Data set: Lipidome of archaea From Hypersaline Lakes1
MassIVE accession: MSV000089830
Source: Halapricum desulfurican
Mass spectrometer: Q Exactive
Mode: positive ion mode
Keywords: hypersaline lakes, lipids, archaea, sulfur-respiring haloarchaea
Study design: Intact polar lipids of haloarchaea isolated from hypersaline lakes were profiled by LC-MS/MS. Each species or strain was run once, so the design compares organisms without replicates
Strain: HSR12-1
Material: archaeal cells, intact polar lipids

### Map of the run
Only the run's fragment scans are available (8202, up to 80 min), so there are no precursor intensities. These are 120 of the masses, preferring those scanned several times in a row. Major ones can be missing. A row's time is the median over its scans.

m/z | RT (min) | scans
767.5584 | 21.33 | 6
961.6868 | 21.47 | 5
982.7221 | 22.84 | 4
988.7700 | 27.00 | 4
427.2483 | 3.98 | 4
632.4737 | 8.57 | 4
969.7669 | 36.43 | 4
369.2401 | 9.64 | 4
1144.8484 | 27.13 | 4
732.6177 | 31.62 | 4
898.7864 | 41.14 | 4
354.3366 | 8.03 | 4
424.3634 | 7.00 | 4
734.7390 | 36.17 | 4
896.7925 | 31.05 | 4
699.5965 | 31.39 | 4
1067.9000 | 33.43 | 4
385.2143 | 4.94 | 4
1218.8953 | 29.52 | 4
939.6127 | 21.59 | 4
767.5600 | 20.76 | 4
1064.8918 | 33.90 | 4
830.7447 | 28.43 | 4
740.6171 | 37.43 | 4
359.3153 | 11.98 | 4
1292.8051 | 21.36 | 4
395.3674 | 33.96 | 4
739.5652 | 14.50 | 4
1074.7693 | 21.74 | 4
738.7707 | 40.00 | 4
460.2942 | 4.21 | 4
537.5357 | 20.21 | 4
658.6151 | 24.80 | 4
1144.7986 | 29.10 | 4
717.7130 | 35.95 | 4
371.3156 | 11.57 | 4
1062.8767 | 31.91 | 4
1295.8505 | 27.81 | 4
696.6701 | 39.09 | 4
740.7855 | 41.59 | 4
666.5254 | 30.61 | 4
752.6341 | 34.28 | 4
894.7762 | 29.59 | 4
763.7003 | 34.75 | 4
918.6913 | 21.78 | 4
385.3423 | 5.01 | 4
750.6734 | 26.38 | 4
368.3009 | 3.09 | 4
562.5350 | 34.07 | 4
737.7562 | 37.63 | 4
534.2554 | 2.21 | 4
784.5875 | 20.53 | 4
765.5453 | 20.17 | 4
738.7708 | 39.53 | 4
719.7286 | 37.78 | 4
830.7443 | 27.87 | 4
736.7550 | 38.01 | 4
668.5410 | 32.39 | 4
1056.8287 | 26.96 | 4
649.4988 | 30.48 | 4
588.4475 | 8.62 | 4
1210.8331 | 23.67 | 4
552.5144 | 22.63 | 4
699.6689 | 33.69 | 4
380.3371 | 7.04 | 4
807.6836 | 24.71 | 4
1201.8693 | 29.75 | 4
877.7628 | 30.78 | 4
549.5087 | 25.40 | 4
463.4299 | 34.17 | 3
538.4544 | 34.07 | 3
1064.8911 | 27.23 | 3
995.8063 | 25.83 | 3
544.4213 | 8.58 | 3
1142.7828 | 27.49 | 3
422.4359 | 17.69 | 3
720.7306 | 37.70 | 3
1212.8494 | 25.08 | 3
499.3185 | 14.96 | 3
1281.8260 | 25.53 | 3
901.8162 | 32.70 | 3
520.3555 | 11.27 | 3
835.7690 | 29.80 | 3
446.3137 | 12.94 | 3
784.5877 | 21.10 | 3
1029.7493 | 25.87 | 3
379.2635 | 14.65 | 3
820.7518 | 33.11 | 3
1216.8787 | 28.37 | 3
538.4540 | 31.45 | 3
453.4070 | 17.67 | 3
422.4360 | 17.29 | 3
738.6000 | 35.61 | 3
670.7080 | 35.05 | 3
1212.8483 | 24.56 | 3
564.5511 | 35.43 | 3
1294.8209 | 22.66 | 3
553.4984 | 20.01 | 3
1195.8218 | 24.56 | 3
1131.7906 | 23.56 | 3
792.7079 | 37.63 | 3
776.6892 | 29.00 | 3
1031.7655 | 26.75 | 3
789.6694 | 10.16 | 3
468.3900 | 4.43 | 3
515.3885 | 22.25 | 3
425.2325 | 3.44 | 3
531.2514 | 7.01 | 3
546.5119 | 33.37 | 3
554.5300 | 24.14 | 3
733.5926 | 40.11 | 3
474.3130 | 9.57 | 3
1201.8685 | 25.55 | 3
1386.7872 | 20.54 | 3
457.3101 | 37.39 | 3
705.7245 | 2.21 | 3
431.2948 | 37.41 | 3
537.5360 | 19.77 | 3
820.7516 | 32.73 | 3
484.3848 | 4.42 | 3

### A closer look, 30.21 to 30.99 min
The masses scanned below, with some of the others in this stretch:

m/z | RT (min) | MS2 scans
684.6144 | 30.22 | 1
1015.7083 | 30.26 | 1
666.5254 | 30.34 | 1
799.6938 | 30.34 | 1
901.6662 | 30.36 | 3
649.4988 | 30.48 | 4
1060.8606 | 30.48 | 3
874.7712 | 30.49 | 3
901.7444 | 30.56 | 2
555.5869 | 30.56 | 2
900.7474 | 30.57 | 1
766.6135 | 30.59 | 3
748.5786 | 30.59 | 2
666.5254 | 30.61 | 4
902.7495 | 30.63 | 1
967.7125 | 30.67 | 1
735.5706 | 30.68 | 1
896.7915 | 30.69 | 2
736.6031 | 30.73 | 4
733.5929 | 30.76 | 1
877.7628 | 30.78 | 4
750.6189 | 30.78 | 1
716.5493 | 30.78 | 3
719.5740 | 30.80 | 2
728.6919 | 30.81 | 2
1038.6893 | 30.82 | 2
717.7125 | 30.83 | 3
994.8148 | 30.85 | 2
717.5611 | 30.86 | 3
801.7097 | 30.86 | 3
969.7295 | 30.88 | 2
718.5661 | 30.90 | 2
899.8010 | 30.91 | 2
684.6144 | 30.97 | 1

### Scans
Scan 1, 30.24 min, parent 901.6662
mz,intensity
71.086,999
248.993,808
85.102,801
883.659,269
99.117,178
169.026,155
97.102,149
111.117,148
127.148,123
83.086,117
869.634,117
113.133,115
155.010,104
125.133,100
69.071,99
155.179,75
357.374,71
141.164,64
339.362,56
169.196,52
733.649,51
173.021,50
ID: [M+H]+ of C47H98O11P2; a weak lead is PGP-Me, COP(=O)(O)OCC(O)COP(=O)(O)OCC(COCCC(C)CCCC(C)CCCC(C)CCCC(C)C)OCCC(C)CCCC(C)CCCC(C)CCCC(C)C or something close to it. Confidence 0.54.
Annotated peaks: m/z 883.659 C47H97O10P2+ loss of H2O; m/z 733.649 C43H90O6P+; m/z 357.374 C23H49O2+; m/z 173.021 C3H10O6P+; m/z 169.196 C12H25+; m/z 169.026 C4H10O5P+; m/z 155.179 C11H23+; m/z 155.010 C3H8O5P+; m/z 141.164 C10H21+; m/z 127.148 C9H19+; m/z 125.133 C9H17+; m/z 113.133 C8H17+; m/z 111.117 C8H15+; m/z 99.117 C7H15+; m/z 97.102 C7H13+; m/z 85.102 C6H13+; m/z 83.086 C6H11+; m/z 71.086 C5H11+; m/z 69.071 C5H9+

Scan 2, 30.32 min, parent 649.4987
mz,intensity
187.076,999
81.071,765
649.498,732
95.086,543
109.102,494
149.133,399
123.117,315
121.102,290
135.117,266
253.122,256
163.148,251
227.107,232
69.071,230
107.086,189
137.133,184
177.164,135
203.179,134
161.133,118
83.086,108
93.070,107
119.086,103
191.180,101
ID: [M+H]+ of C46H64O2; a weak lead is menaquinone-7, CC(C)=CCCC(C)=CCCC(C)=CCCC(C)=CCCC(C)=CCCC(C)=CCCC(C)=CCC1=C(C)C(=O)c2ccccc2C1=O or something close to it. Confidence 0.52. Class: Prenol lipids.
Annotated peaks: m/z 649.498 C46H65O2+ precursor; m/z 227.107 C15H15O2+; m/z 191.180 C14H23+; m/z 187.076 C12H11O2+; m/z 177.164 C13H21+; m/z 163.148 C12H19+; m/z 161.133 C12H17+; m/z 149.133 C11H17+; m/z 137.133 C10H17+; m/z 135.117 C10H15+; m/z 123.117 C9H15+; m/z 121.102 C9H13+; m/z 119.086 C9H11+; m/z 109.102 C8H13+; m/z 107.086 C8H11+; m/z 95.086 C7H11+; m/z 93.070 C7H9+; m/z 83.086 C6H11+; m/z 81.071 C6H9+; m/z 69.071 C5H9+
Structure candidates for C46H64O2 [M+H]+, most likely first: menaquinone-7, CC(C)=CCCC(C)=CCCC(C)=CCCC(C)=CCCC(C)=CCCC(C)=CCCC(C)=CCC1=C(C)C(=O)c2ccccc2C1=O (0.42); CC=C(CCC=C(C)CCC=C(C)CCC=C(C)CCC=C(C)CCC=C(C)CCC=C(C)C)CC1=C(C)C(=O)c2ccccc2C1=O (0.05); CC(C)=CCCC(C)=CCCC(C)=CCCC(C)=CC(CC=C(C)CCC=C(C)CCC=C(C)C)C1=C(C)C(=O)c2ccccc2C1=O (0.05); something else (0.48)

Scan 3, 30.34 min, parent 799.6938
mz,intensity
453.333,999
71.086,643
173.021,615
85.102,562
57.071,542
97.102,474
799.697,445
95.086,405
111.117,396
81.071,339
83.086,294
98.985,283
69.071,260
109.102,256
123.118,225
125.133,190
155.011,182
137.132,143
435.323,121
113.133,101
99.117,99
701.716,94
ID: Small ions: 125.133 C9H17+, 123.118 C9H15+, 113.133 C8H17+, 111.117 C8H15+, 109.102 C8H13+, 99.117 C7H15+, 97.102 C7H13+, 95.086 C7H11+, 85.102 C6H13+, 83.086 C6H11+, 81.071 C6H9+.

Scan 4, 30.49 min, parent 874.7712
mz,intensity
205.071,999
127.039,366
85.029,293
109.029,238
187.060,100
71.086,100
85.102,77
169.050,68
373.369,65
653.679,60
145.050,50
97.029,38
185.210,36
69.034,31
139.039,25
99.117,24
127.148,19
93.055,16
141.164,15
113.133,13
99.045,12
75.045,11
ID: Small ions: 127.039 C6H7O3+, 109.029 C6H5O2+, 85.102 C6H13+, 85.029 C4H5O2+, 71.086 C5H11+.

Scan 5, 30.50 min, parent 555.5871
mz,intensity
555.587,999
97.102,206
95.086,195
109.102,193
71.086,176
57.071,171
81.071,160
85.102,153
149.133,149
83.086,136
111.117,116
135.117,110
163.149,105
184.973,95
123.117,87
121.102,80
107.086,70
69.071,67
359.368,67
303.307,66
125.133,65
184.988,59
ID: Ion formula C40H75+; adduct and structure open. Confidence 0.93.
Annotated peaks: m/z 555.587 C40H75+ precursor; m/z 359.368 C26H47+; m/z 303.307 C22H39+; m/z 163.149 C12H19+; m/z 149.133 C11H17+; m/z 135.117 C10H15+; m/z 125.133 C9H17+; m/z 123.117 C9H15+; m/z 121.102 C9H13+; m/z 111.117 C8H15+; m/z 109.102 C8H13+; m/z 107.086 C8H11+; m/z 97.102 C7H13+; m/z 95.086 C7H11+; m/z 85.102 C6H13+; m/z 83.086 C6H11+; m/z 81.071 C6H9+; m/z 71.086 C5H11+; m/z 69.071 C5H9+; m/z 57.071 C4H9+

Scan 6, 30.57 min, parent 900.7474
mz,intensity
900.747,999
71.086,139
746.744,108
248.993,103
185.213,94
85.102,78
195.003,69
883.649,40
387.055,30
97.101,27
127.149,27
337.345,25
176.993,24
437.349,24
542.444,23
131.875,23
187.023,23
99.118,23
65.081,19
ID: Ion formula probably C50H103NNaO10+. Another ion of the same compound would help confirm this.

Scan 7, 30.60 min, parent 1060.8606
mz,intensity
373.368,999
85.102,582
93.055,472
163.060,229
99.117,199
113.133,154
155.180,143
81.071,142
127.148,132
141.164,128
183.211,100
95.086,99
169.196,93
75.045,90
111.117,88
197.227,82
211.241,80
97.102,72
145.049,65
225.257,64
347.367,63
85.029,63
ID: Ion formula probably C60H118NO13+. Confidence 0.56.
Annotated peaks: m/z 197.227 C14H29+; m/z 183.211 C13H27+; m/z 169.196 C12H25+; m/z 163.060 C6H11O5+; m/z 155.180 C11H23+; m/z 145.049 C6H9O4+; m/z 141.164 C10H21+; m/z 127.148 C9H19+; m/z 113.133 C8H17+; m/z 111.117 C8H15+; m/z 99.117 C7H15+; m/z 97.102 C7H13+; m/z 95.086 C7H11+; m/z 93.055 C3H9O3+; m/z 85.102 C6H13+; m/z 85.029 C4H5O2+; m/z 81.071 C6H9+; m/z 75.045 C3H7O2+

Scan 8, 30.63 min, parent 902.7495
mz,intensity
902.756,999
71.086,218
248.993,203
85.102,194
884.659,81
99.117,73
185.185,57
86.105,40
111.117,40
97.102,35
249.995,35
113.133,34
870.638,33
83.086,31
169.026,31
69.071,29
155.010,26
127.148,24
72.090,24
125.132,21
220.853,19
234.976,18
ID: Small ions: 113.133 C8H17+, 111.117 C8H15+, 99.117 C7H15+, 97.102 C7H13+, 85.102 C6H13+, 83.086 C6H11+, 69.071 C5H9+.

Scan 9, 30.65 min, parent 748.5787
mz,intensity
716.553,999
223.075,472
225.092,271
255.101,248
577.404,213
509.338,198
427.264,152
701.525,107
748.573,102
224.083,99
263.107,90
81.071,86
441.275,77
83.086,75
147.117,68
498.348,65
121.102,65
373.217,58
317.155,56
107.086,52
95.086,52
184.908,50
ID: Mass differences fit CH4O to 716.553. Small ions: 147.117 C11H15+, 121.102 C9H13+, 107.086 C8H11+, 95.086 C7H11+, 83.086 C6H11+, 81.071 C6H9+.

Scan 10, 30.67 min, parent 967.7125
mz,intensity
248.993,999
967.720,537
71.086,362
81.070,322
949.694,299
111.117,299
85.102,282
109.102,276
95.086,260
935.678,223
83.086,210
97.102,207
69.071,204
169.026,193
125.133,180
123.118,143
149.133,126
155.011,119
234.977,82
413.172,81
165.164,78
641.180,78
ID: Small ions: 165.164 C12H21+, 149.133 C11H17+, 125.133 C9H17+, 123.118 C9H15+, 111.117 C8H15+, 109.102 C8H13+, 97.102 C7H13+, 95.086 C7H11+, 85.102 C6H13+, 83.086 C6H11+, 81.070 C6H9+, 71.086 C5H11+, 69.071 C5H9+.

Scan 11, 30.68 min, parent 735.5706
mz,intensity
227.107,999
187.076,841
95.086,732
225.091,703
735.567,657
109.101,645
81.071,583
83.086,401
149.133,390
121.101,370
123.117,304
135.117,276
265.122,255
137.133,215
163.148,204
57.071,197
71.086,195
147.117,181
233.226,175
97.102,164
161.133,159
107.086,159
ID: Small ions: 161.133 C12H17+, 137.133 C10H17+, 135.117 C10H15+, 123.117 C9H15+, 121.101 C9H13+, 109.101 C8H13+, 107.086 C8H11+, 97.102 C7H13+, 95.086 C7H11+, 83.086 C6H11+, 81.071 C6H9+, 71.086 C5H11+.

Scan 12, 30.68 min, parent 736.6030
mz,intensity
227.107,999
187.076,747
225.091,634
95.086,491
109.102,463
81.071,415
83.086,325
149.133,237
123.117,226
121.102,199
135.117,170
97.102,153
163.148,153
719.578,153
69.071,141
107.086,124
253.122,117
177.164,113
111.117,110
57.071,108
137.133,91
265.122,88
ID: Likely formula C51H74O2 ([M+NH4]+, ion C51H78NO2+). Confidence 0.94.
Annotated peaks: m/z 719.578 C51H75O2+ loss of NH3; m/z 227.107 C15H15O2+; m/z 225.091 C15H13O2+; m/z 187.076 C12H11O2+; m/z 177.164 C13H21+; m/z 163.148 C12H19+; m/z 149.133 C11H17+; m/z 137.133 C10H17+; m/z 135.117 C10H15+; m/z 123.117 C9H15+; m/z 121.102 C9H13+; m/z 111.117 C8H15+; m/z 109.102 C8H13+; m/z 107.086 C8H11+; m/z 97.102 C7H13+; m/z 95.086 C7H11+; m/z 83.086 C6H11+; m/z 81.071 C6H9+; m/z 69.071 C5H9+; m/z 57.071 C4H9+
Structure candidates for C51H74O2 [M+NH4]+, most likely first: Menaquinone MK-8(VIII-H2), CC(=CCCC(C)=CCCC(C)=CCCC(C)=CCC1=C(C)C(=O)c2ccccc2C1=O)CCC=C(C)CCC=C(C)CCC=C(C)CCCC(C)C (0.13); CC(=CCCC(C)=CCCC(C)CCCC(C)=CCC1=C(C)C(=O)c2ccccc2C1=O)CCC=C(C)CCC=C(C)CCC1C(C)=CCCC1(C)C (0.04); something else (0.83)

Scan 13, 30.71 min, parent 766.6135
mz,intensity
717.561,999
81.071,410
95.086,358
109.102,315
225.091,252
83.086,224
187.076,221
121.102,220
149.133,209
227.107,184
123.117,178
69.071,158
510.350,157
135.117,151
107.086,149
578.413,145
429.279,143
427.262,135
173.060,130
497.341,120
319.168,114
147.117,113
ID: Small ions: 149.133 C11H17+, 135.117 C10H15+, 123.117 C9H15+, 121.102 C9H13+, 109.102 C8H13+, 107.086 C8H11+, 95.086 C7H11+, 83.086 C6H11+, 81.071 C6H9+, 69.071 C5H9+.

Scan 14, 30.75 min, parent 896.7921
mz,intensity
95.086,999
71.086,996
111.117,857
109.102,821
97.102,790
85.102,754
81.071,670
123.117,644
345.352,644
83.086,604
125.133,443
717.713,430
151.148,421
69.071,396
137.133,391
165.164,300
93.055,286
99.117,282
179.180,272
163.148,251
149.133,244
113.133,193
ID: Small ions: 165.164 C12H21+, 163.148 C12H19+, 149.133 C11H17+, 137.133 C10H17+, 125.133 C9H17+, 123.117 C9H15+, 113.133 C8H17+, 111.117 C8H15+, 109.102 C8H13+, 99.117 C7H15+, 97.102 C7H13+, 95.086 C7H11+, 93.055 C3H9O3+, 85.102 C6H13+, 83.086 C6H11+, 81.071 C6H9+.

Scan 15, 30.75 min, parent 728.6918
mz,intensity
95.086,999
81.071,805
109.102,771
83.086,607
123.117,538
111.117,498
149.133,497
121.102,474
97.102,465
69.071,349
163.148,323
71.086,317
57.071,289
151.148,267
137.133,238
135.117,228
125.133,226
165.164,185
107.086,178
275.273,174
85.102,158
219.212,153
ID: Ranked ion formulas (unconfirmed): C48H90NO3+, score 0.80. The first would be C48H86O3 as [M+NH4]+. Assuming C48H90NO3+: peaks explained: 219.212 C16H27+, 165.164 C12H21+, 163.148 C12H19+, 151.148 C11H19+, 149.133 C11H17+, 137.133 C10H17+, 135.117 C10H15+, 125.133 C9H17+, 123.117 C9H15+, 121.102 C9H13+, 111.117 C8H15+, 109.102 C8H13+, 107.086 C8H11+, 97.102 C7H13+, 95.086 C7H11+, 85.102 C6H13+, 83.086 C6H11+, 81.071 C6H9+, 71.086 C5H11+, 69.071 C5H9+, 57.071 C4H9+.

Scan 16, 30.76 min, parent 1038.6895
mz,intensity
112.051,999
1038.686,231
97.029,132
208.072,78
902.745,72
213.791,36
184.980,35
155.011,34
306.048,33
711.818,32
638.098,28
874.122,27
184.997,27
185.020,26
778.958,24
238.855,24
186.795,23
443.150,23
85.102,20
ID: [M+H]+ of C52H101N3O13P2; a weak lead is CDP-2,3-bis-O-(phytanyl)-glycerol, CC(C)CCCC(C)CCCC(C)CCCC(C)CCOCC(COP(=O)(O)OP(=O)(O)OCC1OC(n2ccc(N)nc2=O)C(O)C1O)OCCC(C)CCCC(C)CCCC(C)CCCC(C)C or something close to it. Confidence 0.51.
Annotated peaks: m/z 1038.686 C52H102N3O13P2+ precursor; m/z 902.745 C50H100N3O10+; m/z 208.072 C9H10N3O3+; m/z 112.051 C4H6N3O+; m/z 97.029 C5H5O2+
Structure candidates for C52H101N3O13P2 [M+H]+, most likely first: CDP-2,3-bis-O-(phytanyl)-glycerol, CC(C)CCCC(C)CCCC(C)CCCC(C)CCOCC(COP(=O)(O)OP(=O)(O)OCC1OC(n2ccc(N)nc2=O)C(O)C1O)OCCC(C)CCCC(C)CCCC(C)CCCC(C)C (0.35); something else (0.65)

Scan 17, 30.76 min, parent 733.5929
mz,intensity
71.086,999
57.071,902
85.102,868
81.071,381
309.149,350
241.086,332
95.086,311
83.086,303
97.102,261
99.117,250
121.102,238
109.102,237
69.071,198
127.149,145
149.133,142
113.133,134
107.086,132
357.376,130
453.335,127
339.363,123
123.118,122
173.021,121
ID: Ion formula probably C52H77O2+. Another ion of the same compound would help confirm this. Confidence 0.76.
Annotated peaks: m/z 339.363 C23H47O+; m/z 149.133 C11H17+; m/z 127.149 C9H19+; m/z 123.118 C9H15+; m/z 121.102 C9H13+; m/z 113.133 C8H17+; m/z 109.102 C8H13+; m/z 107.086 C8H11+; m/z 99.117 C7H15+; m/z 97.102 C7H13+; m/z 95.086 C7H11+; m/z 85.102 C6H13+; m/z 83.086 C6H11+; m/z 81.071 C6H9+; m/z 71.086 C5H11+; m/z 69.071 C5H9+; m/z 57.071 C4H9+

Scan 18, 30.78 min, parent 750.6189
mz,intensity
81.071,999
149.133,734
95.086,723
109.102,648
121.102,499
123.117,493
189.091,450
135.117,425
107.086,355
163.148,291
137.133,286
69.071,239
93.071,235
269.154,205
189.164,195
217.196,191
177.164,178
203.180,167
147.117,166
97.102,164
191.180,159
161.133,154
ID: Likely formula C52H76O2 ([M+NH4]+, ion C52H80NO2+). Confidence 0.77.
Annotated peaks: m/z 217.196 C16H25+; m/z 203.180 C15H23+; m/z 191.180 C14H23+; m/z 189.164 C14H21+; m/z 189.091 C12H13O2+; m/z 177.164 C13H21+; m/z 163.148 C12H19+; m/z 161.133 C12H17+; m/z 149.133 C11H17+; m/z 147.117 C11H15+; m/z 137.133 C10H17+; m/z 135.117 C10H15+; m/z 123.117 C9H15+; m/z 121.102 C9H13+; m/z 109.102 C8H13+; m/z 107.086 C8H11+; m/z 97.102 C7H13+; m/z 95.086 C7H11+; m/z 93.071 C7H9+; m/z 81.071 C6H9+; m/z 69.071 C5H9+
Structure candidates for C52H76O2 [M+NH4]+, most likely first: Methylmenaquinone MMK-8(VIII-H2), CC(=CCCC(C)=CCCC(C)=CCCC(C)=CCC1=C(C)C(=O)c2c(C)cccc2C1=O)CCC=C(C)CCC=C(C)CCC=C(C)CCCC(C)C (0.11); something else (0.89)

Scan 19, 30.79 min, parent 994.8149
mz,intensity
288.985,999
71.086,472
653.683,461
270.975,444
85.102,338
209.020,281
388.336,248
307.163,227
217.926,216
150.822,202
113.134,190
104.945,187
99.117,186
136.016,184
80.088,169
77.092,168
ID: Small ions: 99.117 C7H15+, 85.102 C6H13+.

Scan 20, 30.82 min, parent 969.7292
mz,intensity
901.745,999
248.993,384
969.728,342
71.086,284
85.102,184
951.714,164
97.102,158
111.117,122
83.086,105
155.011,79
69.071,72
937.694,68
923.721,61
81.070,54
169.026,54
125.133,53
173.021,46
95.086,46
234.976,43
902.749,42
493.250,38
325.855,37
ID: Small ions: 125.133 C9H17+, 111.117 C8H15+, 97.102 C7H13+, 85.102 C6H13+, 83.086 C6H11+, 81.070 C6H9+.

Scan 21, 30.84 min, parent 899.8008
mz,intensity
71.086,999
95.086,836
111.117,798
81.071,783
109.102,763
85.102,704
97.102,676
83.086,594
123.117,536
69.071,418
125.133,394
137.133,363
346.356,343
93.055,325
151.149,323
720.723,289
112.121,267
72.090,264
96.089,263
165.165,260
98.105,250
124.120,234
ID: Small ions: 165.165 C12H21+, 151.149 C11H19+, 137.133 C10H17+, 125.133 C9H17+, 123.117 C9H15+, 111.117 C8H15+, 109.102 C8H13+, 97.102 C7H13+, 95.086 C7H11+, 93.055 C3H9O3+, 85.102 C6H13+, 83.086 C6H11+, 81.071 C6H9+.

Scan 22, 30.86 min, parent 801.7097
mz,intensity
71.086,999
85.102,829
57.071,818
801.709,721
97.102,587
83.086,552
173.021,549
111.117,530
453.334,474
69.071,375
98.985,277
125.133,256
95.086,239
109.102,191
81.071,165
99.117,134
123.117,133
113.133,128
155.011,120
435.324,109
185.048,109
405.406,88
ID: Small ions: 125.133 C9H17+, 123.117 C9H15+, 113.133 C8H17+, 111.117 C8H15+, 109.102 C8H13+, 99.117 C7H15+, 97.102 C7H13+, 95.086 C7H11+, 85.102 C6H13+, 83.086 C6H11+, 81.071 C6H9+, 71.086 C5H11+.

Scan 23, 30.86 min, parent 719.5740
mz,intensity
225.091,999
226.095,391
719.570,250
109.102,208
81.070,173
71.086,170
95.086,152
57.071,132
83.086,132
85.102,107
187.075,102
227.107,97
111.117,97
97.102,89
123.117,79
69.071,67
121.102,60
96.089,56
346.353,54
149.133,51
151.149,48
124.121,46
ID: Small ions: 123.117 C9H15+, 121.102 C9H13+, 111.117 C8H15+, 109.102 C8H13+, 97.102 C7H13+, 95.086 C7H11+, 85.102 C6H13+, 83.086 C6H11+, 81.070 C6H9+, 71.086 C5H11+, 69.071 C5H9+.

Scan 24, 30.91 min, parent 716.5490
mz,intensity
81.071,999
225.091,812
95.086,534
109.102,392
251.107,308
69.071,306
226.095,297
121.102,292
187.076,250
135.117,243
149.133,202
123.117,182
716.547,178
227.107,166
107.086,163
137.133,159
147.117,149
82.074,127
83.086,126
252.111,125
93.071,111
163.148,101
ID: Small ions: 137.133 C10H17+, 135.117 C10H15+, 123.117 C9H15+, 121.102 C9H13+, 109.102 C8H13+, 107.086 C8H11+, 95.086 C7H11+, 93.071 C7H9+, 83.086 C6H11+, 81.071 C6H9+.

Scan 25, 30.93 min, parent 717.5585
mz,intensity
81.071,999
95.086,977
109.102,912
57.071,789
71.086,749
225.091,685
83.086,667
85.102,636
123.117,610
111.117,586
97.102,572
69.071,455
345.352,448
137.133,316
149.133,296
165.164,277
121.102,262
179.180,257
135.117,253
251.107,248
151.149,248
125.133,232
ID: Small ions: 165.164 C12H21+, 151.149 C11H19+, 149.133 C11H17+, 125.133 C9H17+, 123.117 C9H15+, 121.102 C9H13+, 111.117 C8H15+, 109.102 C8H13+, 97.102 C7H13+, 95.086 C7H11+, 85.102 C6H13+, 83.086 C6H11+, 81.071 C6H9+.

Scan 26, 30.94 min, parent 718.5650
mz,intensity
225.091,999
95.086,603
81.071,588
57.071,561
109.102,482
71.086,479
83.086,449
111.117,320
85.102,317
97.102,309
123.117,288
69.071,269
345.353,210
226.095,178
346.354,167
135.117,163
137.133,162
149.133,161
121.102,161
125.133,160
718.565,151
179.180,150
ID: Small ions: 137.133 C10H17+, 135.117 C10H15+, 123.117 C9H15+, 121.102 C9H13+, 111.117 C8H15+, 109.102 C8H13+, 97.102 C7H13+, 95.086 C7H11+, 85.102 C6H13+, 83.086 C6H11+, 81.071 C6H9+.

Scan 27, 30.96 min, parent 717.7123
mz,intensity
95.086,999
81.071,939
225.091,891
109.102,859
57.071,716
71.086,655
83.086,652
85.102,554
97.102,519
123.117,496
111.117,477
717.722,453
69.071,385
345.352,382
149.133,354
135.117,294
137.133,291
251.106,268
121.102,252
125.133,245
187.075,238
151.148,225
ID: Small ions: 151.148 C11H19+, 149.133 C11H17+, 137.133 C10H17+, 135.117 C10H15+, 125.133 C9H17+, 123.117 C9H15+, 121.102 C9H13+, 111.117 C8H15+, 109.102 C8H13+, 97.102 C7H13+, 95.086 C7H11+, 85.102 C6H13+, 83.086 C6H11+, 81.071 C6H9+.

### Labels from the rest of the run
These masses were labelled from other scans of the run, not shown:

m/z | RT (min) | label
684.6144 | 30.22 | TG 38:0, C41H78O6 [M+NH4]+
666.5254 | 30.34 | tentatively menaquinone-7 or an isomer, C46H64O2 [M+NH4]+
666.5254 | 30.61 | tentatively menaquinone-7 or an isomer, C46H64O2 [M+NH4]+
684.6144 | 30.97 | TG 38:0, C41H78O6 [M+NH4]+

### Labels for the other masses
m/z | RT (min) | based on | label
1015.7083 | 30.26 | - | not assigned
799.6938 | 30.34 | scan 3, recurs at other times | not assigned (perhaps background, or a peak's tail)
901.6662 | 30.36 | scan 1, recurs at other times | tentatively PGP-Me or an isomer, C47H98O11P2 [M+H]+ (perhaps background, or a peak's tail)
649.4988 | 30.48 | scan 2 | tentatively menaquinone-7 or an isomer, C46H64O2 [M+H]+
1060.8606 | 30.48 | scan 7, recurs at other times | tentatively C60H118NO13+ (perhaps background, or a peak's tail)
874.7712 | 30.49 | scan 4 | not assigned
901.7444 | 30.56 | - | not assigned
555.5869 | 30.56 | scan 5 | C40H75+
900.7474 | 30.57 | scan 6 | tentatively C50H103NNaO10+
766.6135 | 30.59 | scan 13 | not assigned
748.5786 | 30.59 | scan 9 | not assigned
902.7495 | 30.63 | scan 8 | not assigned
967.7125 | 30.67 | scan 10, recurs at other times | not assigned (perhaps background, or a peak's tail)
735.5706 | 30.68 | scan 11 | not assigned
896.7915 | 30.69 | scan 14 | not assigned
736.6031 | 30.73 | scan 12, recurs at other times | probably C51H74O2 [M+NH4]+ (perhaps background, or a peak's tail)
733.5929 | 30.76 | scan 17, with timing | probably [M+H]+ of the molecule that gives 750.6189 (C52H76O2)
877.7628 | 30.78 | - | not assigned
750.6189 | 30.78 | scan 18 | probably C52H76O2 [M+NH4]+
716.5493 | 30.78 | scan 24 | not assigned
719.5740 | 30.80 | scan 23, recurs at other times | not assigned (perhaps background, or a peak's tail)
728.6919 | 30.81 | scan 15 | not assigned
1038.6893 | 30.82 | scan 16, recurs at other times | tentatively CDP-2,3-bis-O-(phytanyl)-glycerol or an isomer, C52H101N3O13P2 [M+H]+ (perhaps background, or a peak's tail)
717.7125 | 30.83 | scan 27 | not assigned
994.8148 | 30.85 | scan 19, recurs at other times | not assigned (perhaps background, or a peak's tail)
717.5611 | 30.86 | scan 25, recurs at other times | not assigned (perhaps background, or a peak's tail)
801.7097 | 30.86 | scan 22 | not assigned
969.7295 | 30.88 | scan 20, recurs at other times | not assigned (perhaps background, or a peak's tail)
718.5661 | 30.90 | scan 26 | not assigned
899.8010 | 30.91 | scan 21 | not assigned

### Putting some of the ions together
- At 30.78 min, 2 masses probably come from one molecule, C52H76O2: 750.6189 [M+NH4]+ and 733.5929 [M+H]+.